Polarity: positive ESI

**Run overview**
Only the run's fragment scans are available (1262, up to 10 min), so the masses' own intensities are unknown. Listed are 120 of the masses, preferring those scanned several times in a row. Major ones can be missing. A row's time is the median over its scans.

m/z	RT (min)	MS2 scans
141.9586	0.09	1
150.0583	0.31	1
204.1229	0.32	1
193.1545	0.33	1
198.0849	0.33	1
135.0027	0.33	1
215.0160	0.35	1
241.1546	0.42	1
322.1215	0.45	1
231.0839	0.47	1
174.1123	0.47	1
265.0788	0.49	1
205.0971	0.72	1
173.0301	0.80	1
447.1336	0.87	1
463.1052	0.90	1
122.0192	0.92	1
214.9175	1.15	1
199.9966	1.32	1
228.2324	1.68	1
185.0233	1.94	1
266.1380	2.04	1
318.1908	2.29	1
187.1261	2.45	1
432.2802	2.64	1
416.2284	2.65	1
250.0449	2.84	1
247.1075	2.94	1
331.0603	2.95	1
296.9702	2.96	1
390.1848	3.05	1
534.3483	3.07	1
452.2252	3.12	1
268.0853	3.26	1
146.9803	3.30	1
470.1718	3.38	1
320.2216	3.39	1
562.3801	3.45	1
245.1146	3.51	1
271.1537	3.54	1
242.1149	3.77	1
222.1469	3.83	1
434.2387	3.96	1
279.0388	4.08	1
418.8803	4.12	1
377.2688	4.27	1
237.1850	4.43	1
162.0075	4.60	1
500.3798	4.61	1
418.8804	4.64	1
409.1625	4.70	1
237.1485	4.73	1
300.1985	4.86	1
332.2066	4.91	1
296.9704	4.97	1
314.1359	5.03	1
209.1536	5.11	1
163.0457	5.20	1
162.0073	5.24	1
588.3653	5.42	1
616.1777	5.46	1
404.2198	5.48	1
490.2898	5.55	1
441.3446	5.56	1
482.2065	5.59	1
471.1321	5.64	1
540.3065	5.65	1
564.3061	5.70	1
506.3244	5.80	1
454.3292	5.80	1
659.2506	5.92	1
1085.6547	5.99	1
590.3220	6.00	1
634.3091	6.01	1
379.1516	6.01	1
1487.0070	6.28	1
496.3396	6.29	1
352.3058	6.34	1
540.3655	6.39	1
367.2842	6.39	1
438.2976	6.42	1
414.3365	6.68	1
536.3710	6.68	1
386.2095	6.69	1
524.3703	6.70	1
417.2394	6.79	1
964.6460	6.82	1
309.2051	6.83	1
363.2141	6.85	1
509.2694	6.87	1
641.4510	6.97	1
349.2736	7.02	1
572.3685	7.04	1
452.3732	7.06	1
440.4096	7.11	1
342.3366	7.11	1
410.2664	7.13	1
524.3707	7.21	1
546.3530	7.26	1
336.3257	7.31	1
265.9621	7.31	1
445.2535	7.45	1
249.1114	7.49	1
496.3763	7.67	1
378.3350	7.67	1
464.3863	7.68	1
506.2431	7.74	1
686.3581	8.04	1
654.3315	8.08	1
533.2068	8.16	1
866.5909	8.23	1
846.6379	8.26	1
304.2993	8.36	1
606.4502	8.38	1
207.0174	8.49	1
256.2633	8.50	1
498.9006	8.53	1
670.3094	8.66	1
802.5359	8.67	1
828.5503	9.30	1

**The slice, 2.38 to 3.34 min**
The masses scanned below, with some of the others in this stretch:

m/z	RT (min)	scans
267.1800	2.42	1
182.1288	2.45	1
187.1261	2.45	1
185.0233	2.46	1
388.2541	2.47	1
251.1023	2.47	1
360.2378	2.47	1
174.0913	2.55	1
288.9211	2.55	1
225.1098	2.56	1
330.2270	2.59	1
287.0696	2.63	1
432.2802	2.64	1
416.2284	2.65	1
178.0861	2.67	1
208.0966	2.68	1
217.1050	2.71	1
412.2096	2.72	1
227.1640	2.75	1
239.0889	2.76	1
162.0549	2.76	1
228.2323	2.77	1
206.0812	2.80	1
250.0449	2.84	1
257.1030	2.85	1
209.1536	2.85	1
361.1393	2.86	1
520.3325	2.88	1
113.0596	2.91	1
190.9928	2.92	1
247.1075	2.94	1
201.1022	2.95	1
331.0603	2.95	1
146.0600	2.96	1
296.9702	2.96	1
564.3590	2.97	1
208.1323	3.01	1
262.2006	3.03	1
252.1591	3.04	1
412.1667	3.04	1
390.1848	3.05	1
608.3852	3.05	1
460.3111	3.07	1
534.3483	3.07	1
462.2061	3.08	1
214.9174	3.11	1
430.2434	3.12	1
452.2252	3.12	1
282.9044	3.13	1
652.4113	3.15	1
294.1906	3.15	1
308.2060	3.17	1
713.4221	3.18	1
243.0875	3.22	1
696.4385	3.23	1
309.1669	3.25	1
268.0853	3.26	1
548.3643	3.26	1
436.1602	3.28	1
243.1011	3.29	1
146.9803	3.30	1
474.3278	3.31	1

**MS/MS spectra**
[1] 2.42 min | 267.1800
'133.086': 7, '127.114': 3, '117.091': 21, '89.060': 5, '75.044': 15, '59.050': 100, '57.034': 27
Likely formula C12H26O6 ([M+H]+, ion C12H27O6+). Confidence 0.99.
Peaks:
57.034: C3H5O+
59.050: C3H7O+
75.044: C3H7O2+
89.060: C4H9O2+
117.091: C6H13O2+
133.086: C6H13O3+
Candidates for C12H26O6 [M+H]+, with the chance of each:
3-[2-[2-(2-hydroxypropoxy)propoxy]propoxy]propane-1,2-diol, CC(O)COC(C)COC(C)COCC(O)CO (0.16)
CC(CO)OCC(C)OCC(C)OCC(O)CO (0.12)
OCCCOCCCOCCCOCC(O)CO (in silico) (0.07)
CC(O)COC(CO)COC(C)COC(C)CO (in silico) (0.03)
not listed (0.62)

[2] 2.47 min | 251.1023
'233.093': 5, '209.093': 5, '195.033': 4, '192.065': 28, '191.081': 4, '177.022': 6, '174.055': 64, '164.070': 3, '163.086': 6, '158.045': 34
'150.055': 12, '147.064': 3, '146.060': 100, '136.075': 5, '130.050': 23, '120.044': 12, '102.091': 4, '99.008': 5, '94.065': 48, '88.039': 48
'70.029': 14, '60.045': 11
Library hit: CC(=O)NC(CC(=O)c1ccccc1N)C(=O)O; C12H14N2O4; [M+H]+.
Peaks:
60.045: C2H6NO+
70.029: C3H4NO+
88.039: C3H6NO2+
94.065: C6H8N+ (*c1ccccc1N)
99.008: C4H3O3+
120.044: C7H6NO+ (*C(=O)c1ccccc1N)
130.050: C5H8NO3+ (*CC(NC(C)=O)C(=O)O)
136.075: C8H10NO+ (*CC(=O)c1ccccc1N)
146.060: C9H8NO+
150.055: C8H8NO2+
158.045: C6H8NO4+ (*C(=O)CC(NC(C)=O)C(=O)O)
163.086: C9H11N2O+
164.070: C9H10NO2+
174.055: C10H8NO2+
191.081: C10H11N2O2+
192.065: C10H10NO3+ (*C(CC(=O)c1ccccc1N)C(=O)O)
209.093: C10H13N2O3+
233.093: C12H13N2O3+

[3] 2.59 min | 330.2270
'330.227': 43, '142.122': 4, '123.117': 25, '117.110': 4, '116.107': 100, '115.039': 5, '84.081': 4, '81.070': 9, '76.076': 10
Likely formula C17H31NO5 ([M+H]+, ion C17H32NO5+). Confidence 0.97.
Peaks:
76.076: C3H10NO+
81.070: C6H9+
84.081: C5H10N+
115.039: C5H7O3+
116.107: C6H14NO+
123.117: C9H15+
330.227: precursor
Candidates for C17H31NO5 [M+H]+, with the chance of each:
COCCN1C(C)(C)CC(OC(=O)CCCC(=O)O)CC1(C)C (in silico) (0.09)
COCCN1C(C)(C)CC(OC(=O)CCC(=O)OC)CC1(C)C (in silico) (0.06)
not listed (0.85)

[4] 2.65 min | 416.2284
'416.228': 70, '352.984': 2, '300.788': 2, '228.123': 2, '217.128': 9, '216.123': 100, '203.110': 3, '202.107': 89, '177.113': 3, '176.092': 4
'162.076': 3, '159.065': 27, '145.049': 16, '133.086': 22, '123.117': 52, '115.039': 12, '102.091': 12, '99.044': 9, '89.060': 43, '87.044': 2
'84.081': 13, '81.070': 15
Likely formula C20H33NO8 ([M+H]+, ion C20H34NO8+). Confidence 0.96.
Peaks:
81.070: C6H9+
84.081: C5H10N+
89.060: C4H9O2+
99.044: C5H7O2+
102.091: C5H12NO+
115.039: C5H7O3+
123.117: C9H15+
133.086: C6H13O3+
145.049: C6H9O4+
159.065: C7H11O4+
176.092: C7H14NO4+
202.107: C9H16NO4+
216.123: C10H18NO4+
416.228: precursor

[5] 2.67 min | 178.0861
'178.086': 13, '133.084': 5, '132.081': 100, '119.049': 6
Likely formula C10H11NO2 ([M+H]+, ion C10H12NO2+). Confidence 0.95.
Peaks:
119.049: C8H7O+
132.081: C9H10N+
178.086: precursor
Candidates for C10H11NO2 [M+H]+, with the chance of each:
1,2,3,4-Tetrahydroisoquinoline-3-carboxylic acid, O=C(O)C1Cc2ccccc2CN1 (0.12)
O=C(O)C1NCCc2ccccc21 (0.03)
not listed (0.85)

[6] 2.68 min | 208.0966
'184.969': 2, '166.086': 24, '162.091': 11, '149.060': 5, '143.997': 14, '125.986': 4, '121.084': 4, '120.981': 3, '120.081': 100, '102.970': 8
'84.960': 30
Best structure, with high confidence: N-acetylphenylalanine, CC(=O)NC(Cc1ccccc1)C(=O)O (C11H13NO3, [M+H]+). Confidence 0.93. Likely class: Carboxylic acids and derivatives.
Peaks:
120.081: C8H10N+ phenylalanine immonium
149.060: C9H9O2+ (*C(Cc1ccccc1)C(=O)O)
162.091: C10H12NO+
166.086: C9H12NO2+
Candidates for C11H13NO3 [M+H]+, with the chance of each:
N-acetylphenylalanine, CC(=O)NC(Cc1ccccc1)C(=O)O (0.93)
not listed (0.07)

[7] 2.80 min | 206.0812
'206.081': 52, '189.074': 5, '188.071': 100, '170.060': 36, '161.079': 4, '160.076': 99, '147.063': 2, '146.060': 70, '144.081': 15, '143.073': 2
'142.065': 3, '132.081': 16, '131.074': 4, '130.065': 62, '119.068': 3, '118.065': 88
[M+H]+ of Indolelactic acid (C11H11NO3); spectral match. c12ccccc1c(CC(O)C(=O)O)c[nH]2.
Peaks:
118.065: C8H8N+ (*c1c[nH]c2ccccc12)
130.065: C9H8N+ indolylmethyl (quinolinium)
132.081: C9H10N+ (*Cc1c[nH]c2ccccc12)
142.065: C10H8N+
144.081: C10H10N+
146.060: C9H8NO+
160.076: C10H10NO+
170.060: C11H8NO+
188.071: C11H10NO2+
206.081: precursor

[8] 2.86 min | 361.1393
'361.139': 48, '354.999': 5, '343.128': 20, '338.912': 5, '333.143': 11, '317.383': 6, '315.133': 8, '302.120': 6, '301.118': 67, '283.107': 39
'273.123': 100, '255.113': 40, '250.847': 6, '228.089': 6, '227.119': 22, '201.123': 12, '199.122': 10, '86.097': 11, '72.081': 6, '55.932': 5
Likely formula C18H20N2O6 ([M+H]+, ion C18H21N2O6+). Confidence 0.94.
Peaks:
72.081: C4H10N+
86.097: C5H12N+
199.122: C13H15N2+
227.119: C14H15N2O+
255.113: C15H15N2O2+
273.123: C15H17N2O3+
283.107: C16H15N2O3+
301.118: C16H17N2O4+
315.133: C17H19N2O4+
333.143: C17H21N2O5+
343.128: C18H19N2O5+
361.139: precursor
Candidates for C18H20N2O6 [M+H]+, with the chance of each:
CC1=C(CCC(=O)O)C(=Cc2[nH]c(C=O)c(C)c2CCC(=O)O)NC1=O (in silico) (0.09)
Cc1c(-c2[nH]c(C=O)c(CCC(=O)O)c2C)[nH]c(C=O)c1CCC(=O)O (in silico) (0.03)
Cc1c(C=O)[nH]c(-c2[nH]c(C=O)c(C)c2CCC(=O)O)c1CCC(=O)O (in silico) (0.03)
not listed (0.85)

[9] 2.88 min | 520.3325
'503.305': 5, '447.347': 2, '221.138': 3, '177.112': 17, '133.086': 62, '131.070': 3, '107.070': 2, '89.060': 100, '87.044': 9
Neutral formula C22H46O12 ([M+NH4]+); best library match undecaethylene glycol, SMILES C(COCCOCCOCCOCCOCCOCCOCCOCCO)OCCOCCO.
Peaks:
87.044: C4H7O2+
89.060: C4H9O2+ (*CCOCCO)
131.070: C6H11O3+
133.086: C6H13O3+ (*CCOCCOCCO)
177.112: C8H17O4+ (*CCOCCOCCOCCO)
221.138: C10H21O5+ (*CCOCCOCCOCCOCCO)
503.305: C22H47O12+

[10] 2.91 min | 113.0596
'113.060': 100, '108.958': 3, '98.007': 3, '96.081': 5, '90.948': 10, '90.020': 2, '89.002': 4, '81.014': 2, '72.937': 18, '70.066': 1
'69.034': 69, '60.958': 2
Composition C6H9O2+; not identified further. Confidence 0.98.
Peaks:
69.034: C4H5O+
113.060: precursor
Candidates for C6H10O3 [M+H-H2O]+, with the chance of each:
(Hydroxyethyl)methacrylate, C=C(C)C(=O)OCCO (0.46)
not listed (0.54)

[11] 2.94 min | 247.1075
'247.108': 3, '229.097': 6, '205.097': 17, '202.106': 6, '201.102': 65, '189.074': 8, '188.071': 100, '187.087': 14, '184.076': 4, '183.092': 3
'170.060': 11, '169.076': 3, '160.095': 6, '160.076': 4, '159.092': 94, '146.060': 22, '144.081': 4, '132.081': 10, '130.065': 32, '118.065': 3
C13H14N2O3, seen as [M+H]+. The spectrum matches N-Acetyltryptophan, CC(=O)NC(Cc1c[nH]c2ccccc12)C(=O)O (MSI level 2).
Peaks:
118.065: C8H8N+ (*c1c[nH]c2ccccc12)
130.065: C9H8N+ indolylmethyl (quinolinium)
132.081: C9H10N+ (*Cc1c[nH]c2ccccc12)
144.081: C10H10N+
146.060: C9H8NO+
159.092: C10H11N2+ tryptophan immonium
160.076: C10H10NO+
169.076: C11H9N2+
170.060: C11H8NO+
183.092: C12H11N2+
184.076: C12H10NO+
187.087: C11H11N2O+
188.071: C11H10NO2+ (*C(Cc1c[nH]c2ccccc12)C(=O)O)
201.102: C12H13N2O+
205.097: C11H13N2O2+
229.097: C13H13N2O2+
247.108: precursor

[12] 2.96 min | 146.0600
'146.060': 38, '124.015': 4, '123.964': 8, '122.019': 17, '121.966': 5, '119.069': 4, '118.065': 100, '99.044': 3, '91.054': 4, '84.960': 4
Composition C9H8NO+; not identified further. Possibly formed in the source. Confidence 1.00.
Peaks:
91.054: C7H7+
118.065: C8H8N+
146.060: precursor

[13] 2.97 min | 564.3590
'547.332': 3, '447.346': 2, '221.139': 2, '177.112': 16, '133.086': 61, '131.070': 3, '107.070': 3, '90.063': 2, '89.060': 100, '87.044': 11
Putatively dodecaethylene glycol (C24H50O13, [M+NH4]+): OCCOCCOCCOCCOCCOCCOCCOCCOCCOCCOCCOCCO.
Peaks:
87.044: C4H7O2+
89.060: C4H9O2+ (*CCOCCO)
131.070: C6H11O3+
133.086: C6H13O3+ (*CCOCCOCCO)
177.112: C8H17O4+ (*CCOCCOCCOCCO)
221.139: C10H21O5+ (*CCOCCOCCOCCOCCO)
547.332: C24H51O13+

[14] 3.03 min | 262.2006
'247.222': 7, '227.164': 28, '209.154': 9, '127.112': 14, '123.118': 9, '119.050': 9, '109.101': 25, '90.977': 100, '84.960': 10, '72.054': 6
Tentative composition C13H28NO4+. A better scan would help confirm this. Much of the strong signal is not assigned to this ion.

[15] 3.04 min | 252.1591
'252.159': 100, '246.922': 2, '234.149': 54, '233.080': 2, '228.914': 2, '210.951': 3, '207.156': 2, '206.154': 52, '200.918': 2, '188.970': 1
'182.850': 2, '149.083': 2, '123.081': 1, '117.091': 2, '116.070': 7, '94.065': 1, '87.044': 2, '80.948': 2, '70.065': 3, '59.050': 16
Likely formula C14H21NO3 ([M+H]+, ion C14H22NO3+). Confidence 0.90.
Peaks:
59.050: C3H7O+
70.065: C4H8N+
116.070: C5H10NO2+
206.154: C13H20NO+
234.149: C14H20NO2+
252.159: precursor
Candidates for C14H21NO3 [M+H]+, with the chance of each:
CC(C)CC(NCCc1ccc(O)cc1)C(=O)O (0.10)
8-(5-hydroxy-6-methyl-2-pyridinyl)octanoic acid, Cc1nc(CCCCCCCC(=O)O)ccc1O (0.06)
2-[(2-hydroxy-2-phenylethyl)amino]-4-methylpentanoic acid, CC(C)CC(NCC(O)c1ccccc1)C(=O)O (0.05)
not listed (0.79)

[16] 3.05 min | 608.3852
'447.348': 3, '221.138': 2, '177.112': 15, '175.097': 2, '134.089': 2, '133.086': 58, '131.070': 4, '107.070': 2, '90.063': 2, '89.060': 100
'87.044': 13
Level 3: C26H54O14 | [M+NH4]+ | HO-PEG13-OH or isomer | C(COCCOCCOCCOCCOCCOCCOCCOCCO)OCCOCCOCCOCCO.
Peaks:
87.044: C4H7O2+
89.060: C4H9O2+
133.086: C6H13O3+
177.112: C8H17O4+
221.138: C10H21O5+

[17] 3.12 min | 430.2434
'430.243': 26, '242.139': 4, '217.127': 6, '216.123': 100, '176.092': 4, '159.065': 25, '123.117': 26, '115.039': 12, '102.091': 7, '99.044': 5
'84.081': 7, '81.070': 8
Composition C21H36NO8+; not identified further. Confidence 0.99.
Peaks:
81.070: C6H9+
84.081: C5H10N+
99.044: C5H7O2+
102.091: C5H12NO+
115.039: C5H7O3+
123.117: C9H15+
159.065: C7H11O4+
176.092: C7H14NO4+
216.123: C10H18NO4+
242.139: C12H20NO4+
430.243: precursor

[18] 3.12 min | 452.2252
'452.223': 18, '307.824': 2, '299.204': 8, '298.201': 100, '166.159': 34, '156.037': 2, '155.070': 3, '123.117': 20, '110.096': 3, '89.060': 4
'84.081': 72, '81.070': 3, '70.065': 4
Tentatively COC(=O)CCC(=O)OCCN1C(C)(C)CC(OC(=O)CCC(=O)OC)CC1(C)C (C21H35NO8, [M+Na]+). Confidence 0.52.
Peaks:
70.065: C4H8N+
84.081: C5H10N+
123.117: C9H15+
166.159: C11H20N+
298.201: C16H28NO4+
452.223: precursor
Candidates for C21H35NO8 [M+Na]+, with the chance of each:
COC(=O)CCC(=O)OCCN1C(C)(C)CC(OC(=O)CCC(=O)OC)CC1(C)C (0.52)
not listed (0.48)

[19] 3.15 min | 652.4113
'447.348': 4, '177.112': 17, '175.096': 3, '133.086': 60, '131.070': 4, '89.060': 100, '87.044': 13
Formula C28H58O15, ion [M+NH4]+. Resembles HO-PEG14-OH (OCCOCCOCCOCCOCCOCCOCCOCCOCCOCCOCCOCCOCCOCCO) but not peak for peak; possibly an isomer.
Peaks:
87.044: C4H7O2+
89.060: C4H9O2+
131.070: C6H11O3+
133.086: C6H13O3+
175.096: C8H15O4+
177.112: C8H17O4+

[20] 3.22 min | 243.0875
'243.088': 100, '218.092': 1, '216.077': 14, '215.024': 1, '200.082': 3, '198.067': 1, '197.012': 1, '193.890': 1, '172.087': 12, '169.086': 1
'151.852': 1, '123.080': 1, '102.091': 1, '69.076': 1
Best structure, with high confidence: lumichrome, Cc1cc2nc3[nH]c(=O)[nH]c(=O)c3nc2cc1C (C12H10N4O2, [M+H]+). Confidence 0.93.
Peaks:
172.087: C10H10N3+
198.067: C11H8N3O+
200.082: C11H10N3O+
216.077: C11H10N3O2+
243.088: precursor
Candidates for C12H10N4O2 [M+H]+, with the chance of each:
lumichrome, Cc1cc2nc3[nH]c(=O)[nH]c(=O)c3nc2cc1C (0.93)
not listed (0.07)

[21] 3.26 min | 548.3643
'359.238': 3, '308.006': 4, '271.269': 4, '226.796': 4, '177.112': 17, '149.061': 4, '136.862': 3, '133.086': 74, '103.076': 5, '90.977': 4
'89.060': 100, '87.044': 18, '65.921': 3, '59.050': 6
Likely formula C24H50O12 ([M+NH4]+, ion C24H54NO12+). Confidence 0.92.
Peaks:
59.050: C3H7O+
87.044: C4H7O2+
89.060: C4H9O2+
103.076: C5H11O2+
133.086: C6H13O3+
177.112: C8H17O4+
Candidates for C24H50O12 [M+NH4]+, with the chance of each:
CCOCCOCCOCCOCCOCCOCCOCCOCCOCCOCCOCCO (in silico) (0.13)
not listed (0.87)

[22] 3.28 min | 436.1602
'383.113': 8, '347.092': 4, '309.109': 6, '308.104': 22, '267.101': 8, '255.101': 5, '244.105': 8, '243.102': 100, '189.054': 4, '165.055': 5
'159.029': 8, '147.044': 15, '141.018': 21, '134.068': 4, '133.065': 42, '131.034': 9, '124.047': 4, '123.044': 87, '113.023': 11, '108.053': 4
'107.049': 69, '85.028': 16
Likely formula C21H22O9 ([M+NH4]+, ion C21H26NO9+). Confidence 0.99.
Peaks:
85.028: C4H5O2+
107.049: C7H7O+
113.023: C5H5O3+
123.044: C7H7O2+
131.034: C5H7O4+
133.065: C9H9O+
141.018: C6H5O4+
147.044: C9H7O2+
159.029: C6H7O5+
165.055: C9H9O3+
243.102: C15H15O3+
255.101: C16H15O3+
267.101: C17H15O3+
308.104: C19H16O4+•
383.113: C21H19O7+
Candidates for C21H22O9 [M+NH4]+, with the chance of each:
Equol 7-O-glucuronide, O=C(O)C1OC(Oc2ccc3c(c2)OCC(c2ccc(O)cc2)C3)C(O)C(O)C1O (0.27)
Equol 4'-O-glucuronide, O=C(O)C1OC(Oc2ccc(C3COc4cc(O)ccc4C3)cc2)C(O)C(O)C1O (0.09)
not listed (0.64)

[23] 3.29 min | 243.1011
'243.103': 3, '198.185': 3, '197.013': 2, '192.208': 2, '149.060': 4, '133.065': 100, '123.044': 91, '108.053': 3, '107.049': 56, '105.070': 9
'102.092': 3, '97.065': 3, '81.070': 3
Equol, C15H14O3, [M+H]+, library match (level 2). SMILES Oc1ccc(C2COc3cc(O)ccc3C2)cc1.
Peaks:
105.070: C8H9+
107.049: C7H7O+ hydroxybenzyl
123.044: C7H7O2+
133.065: C9H9O+
149.060: C9H9O2+ (*C1COc2cc(O)ccc2C1)
243.103: precursor

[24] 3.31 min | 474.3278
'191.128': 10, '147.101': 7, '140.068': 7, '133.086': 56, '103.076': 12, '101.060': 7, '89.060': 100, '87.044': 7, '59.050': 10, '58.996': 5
Likely formula C21H44O10 ([M+NH4]+, ion C21H48NO10+). Confidence 0.99.
Peaks:
59.050: C3H7O+
87.044: C4H7O2+
89.060: C4H9O2+
101.060: C5H9O2+
103.076: C5H11O2+
133.086: C6H13O3+
147.101: C7H15O3+
191.128: C9H19O4+
Candidates for C21H44O10 [M+NH4]+, with the chance of each:
CCOCCOCCOCCOCCOCCOCCOCCOCCOCCOC (0.12)
not listed (0.88)

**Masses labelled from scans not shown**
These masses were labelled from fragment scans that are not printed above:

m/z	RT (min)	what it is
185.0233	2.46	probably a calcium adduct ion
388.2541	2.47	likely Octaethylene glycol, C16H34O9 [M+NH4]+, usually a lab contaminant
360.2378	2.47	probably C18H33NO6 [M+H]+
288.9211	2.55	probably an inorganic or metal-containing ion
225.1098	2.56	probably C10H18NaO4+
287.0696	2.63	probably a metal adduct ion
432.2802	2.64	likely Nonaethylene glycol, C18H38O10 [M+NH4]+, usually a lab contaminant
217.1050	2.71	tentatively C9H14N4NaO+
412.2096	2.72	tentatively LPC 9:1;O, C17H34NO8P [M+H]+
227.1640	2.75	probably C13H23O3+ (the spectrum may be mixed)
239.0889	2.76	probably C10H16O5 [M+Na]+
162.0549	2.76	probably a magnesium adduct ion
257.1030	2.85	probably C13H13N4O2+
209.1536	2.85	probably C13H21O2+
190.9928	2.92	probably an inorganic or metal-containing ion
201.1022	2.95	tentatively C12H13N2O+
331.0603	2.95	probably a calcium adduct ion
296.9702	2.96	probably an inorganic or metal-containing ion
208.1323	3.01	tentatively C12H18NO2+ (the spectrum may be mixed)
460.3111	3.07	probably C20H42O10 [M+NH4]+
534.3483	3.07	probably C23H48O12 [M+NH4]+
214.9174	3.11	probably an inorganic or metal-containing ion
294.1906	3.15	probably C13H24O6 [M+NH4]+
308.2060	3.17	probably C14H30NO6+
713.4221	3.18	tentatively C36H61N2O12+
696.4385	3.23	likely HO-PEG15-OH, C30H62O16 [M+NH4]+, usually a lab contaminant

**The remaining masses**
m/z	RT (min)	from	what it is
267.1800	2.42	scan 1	probably C12H26O6 [M+H]+
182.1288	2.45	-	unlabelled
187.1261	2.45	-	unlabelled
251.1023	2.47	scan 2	putatively CC(=O)NC(CC(=O)c1ccccc1N)C(=O)O, C12H14N2O4 [M+H]+
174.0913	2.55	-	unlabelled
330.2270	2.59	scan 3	probably C17H31NO5 [M+H]+
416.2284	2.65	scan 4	probably C20H33NO8 [M+H]+
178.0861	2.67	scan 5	probably C10H11NO2 [M+H]+
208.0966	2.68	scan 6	N-acetylphenylalanine, C11H13NO3 [M+H]+
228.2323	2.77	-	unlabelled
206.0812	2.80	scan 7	putatively Indolelactic acid, C11H11NO3 [M+H]+
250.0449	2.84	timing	probably [M+2Na-H]+ of the molecule that gives 206.0812 (putatively Indolelactic acid)
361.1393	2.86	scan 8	probably C18H20N2O6 [M+H]+
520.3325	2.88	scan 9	putatively undecaethylene glycol, C22H46O12 [M+NH4]+, usually a lab contaminant
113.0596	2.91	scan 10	C6H9O2+
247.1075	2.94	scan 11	putatively N-Acetyltryptophan, C13H14N2O3 [M+H]+
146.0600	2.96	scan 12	C9H8NO+
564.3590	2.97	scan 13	putatively dodecaethylene glycol, C24H50O13 [M+NH4]+, usually a lab contaminant
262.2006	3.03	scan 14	tentatively C13H28NO4+ (the spectrum may be mixed)
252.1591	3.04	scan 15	probably C14H21NO3 [M+H]+
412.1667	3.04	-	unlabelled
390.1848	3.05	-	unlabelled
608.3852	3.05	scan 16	tentatively HO-PEG13-OH or an isomer, C26H54O14 [M+NH4]+, usually a lab contaminant
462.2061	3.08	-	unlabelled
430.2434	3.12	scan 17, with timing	probably [M+H]+ of the molecule that gives 452.2252 (C21H35NO8), usually a lab contaminant
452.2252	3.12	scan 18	tentatively COC(=O)CCC(=O)OCCN1C(C)(C)CC(OC(=O)CCC(=O)OC)CC1(C)C, C21H35NO8 [M+Na]+, usually a lab contaminant
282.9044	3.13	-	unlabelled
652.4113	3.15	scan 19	tentatively HO-PEG14-OH or an isomer, C28H58O15 [M+NH4]+, usually a lab contaminant
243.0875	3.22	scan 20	lumichrome, C12H10N4O2 [M+H]+
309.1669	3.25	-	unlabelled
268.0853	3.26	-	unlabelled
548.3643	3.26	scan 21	probably C24H50O12 [M+NH4]+
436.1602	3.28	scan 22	probably C21H22O9 [M+NH4]+
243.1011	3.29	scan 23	putatively Equol, C15H14O3 [M+H]+
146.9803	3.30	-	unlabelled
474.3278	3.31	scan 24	probably C21H44O10 [M+NH4]+

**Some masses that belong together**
- At 2.80 min, 2 masses probably come from one molecule, putatively Indolelactic acid (C11H11NO3): 206.0812 [M+H]+ and 250.0449 [M+2Na-H]+.
- At 3.12 min, 2 masses probably come from one molecule, tentatively COC(=O)CCC(=O)OCCN1C(C)(C)CC(OC(=O)CCC(=O)OC)CC1(C)C (C21H35NO8), usually a lab contaminant: 452.2252 [M+Na]+ and 430.2434 [M+H]+.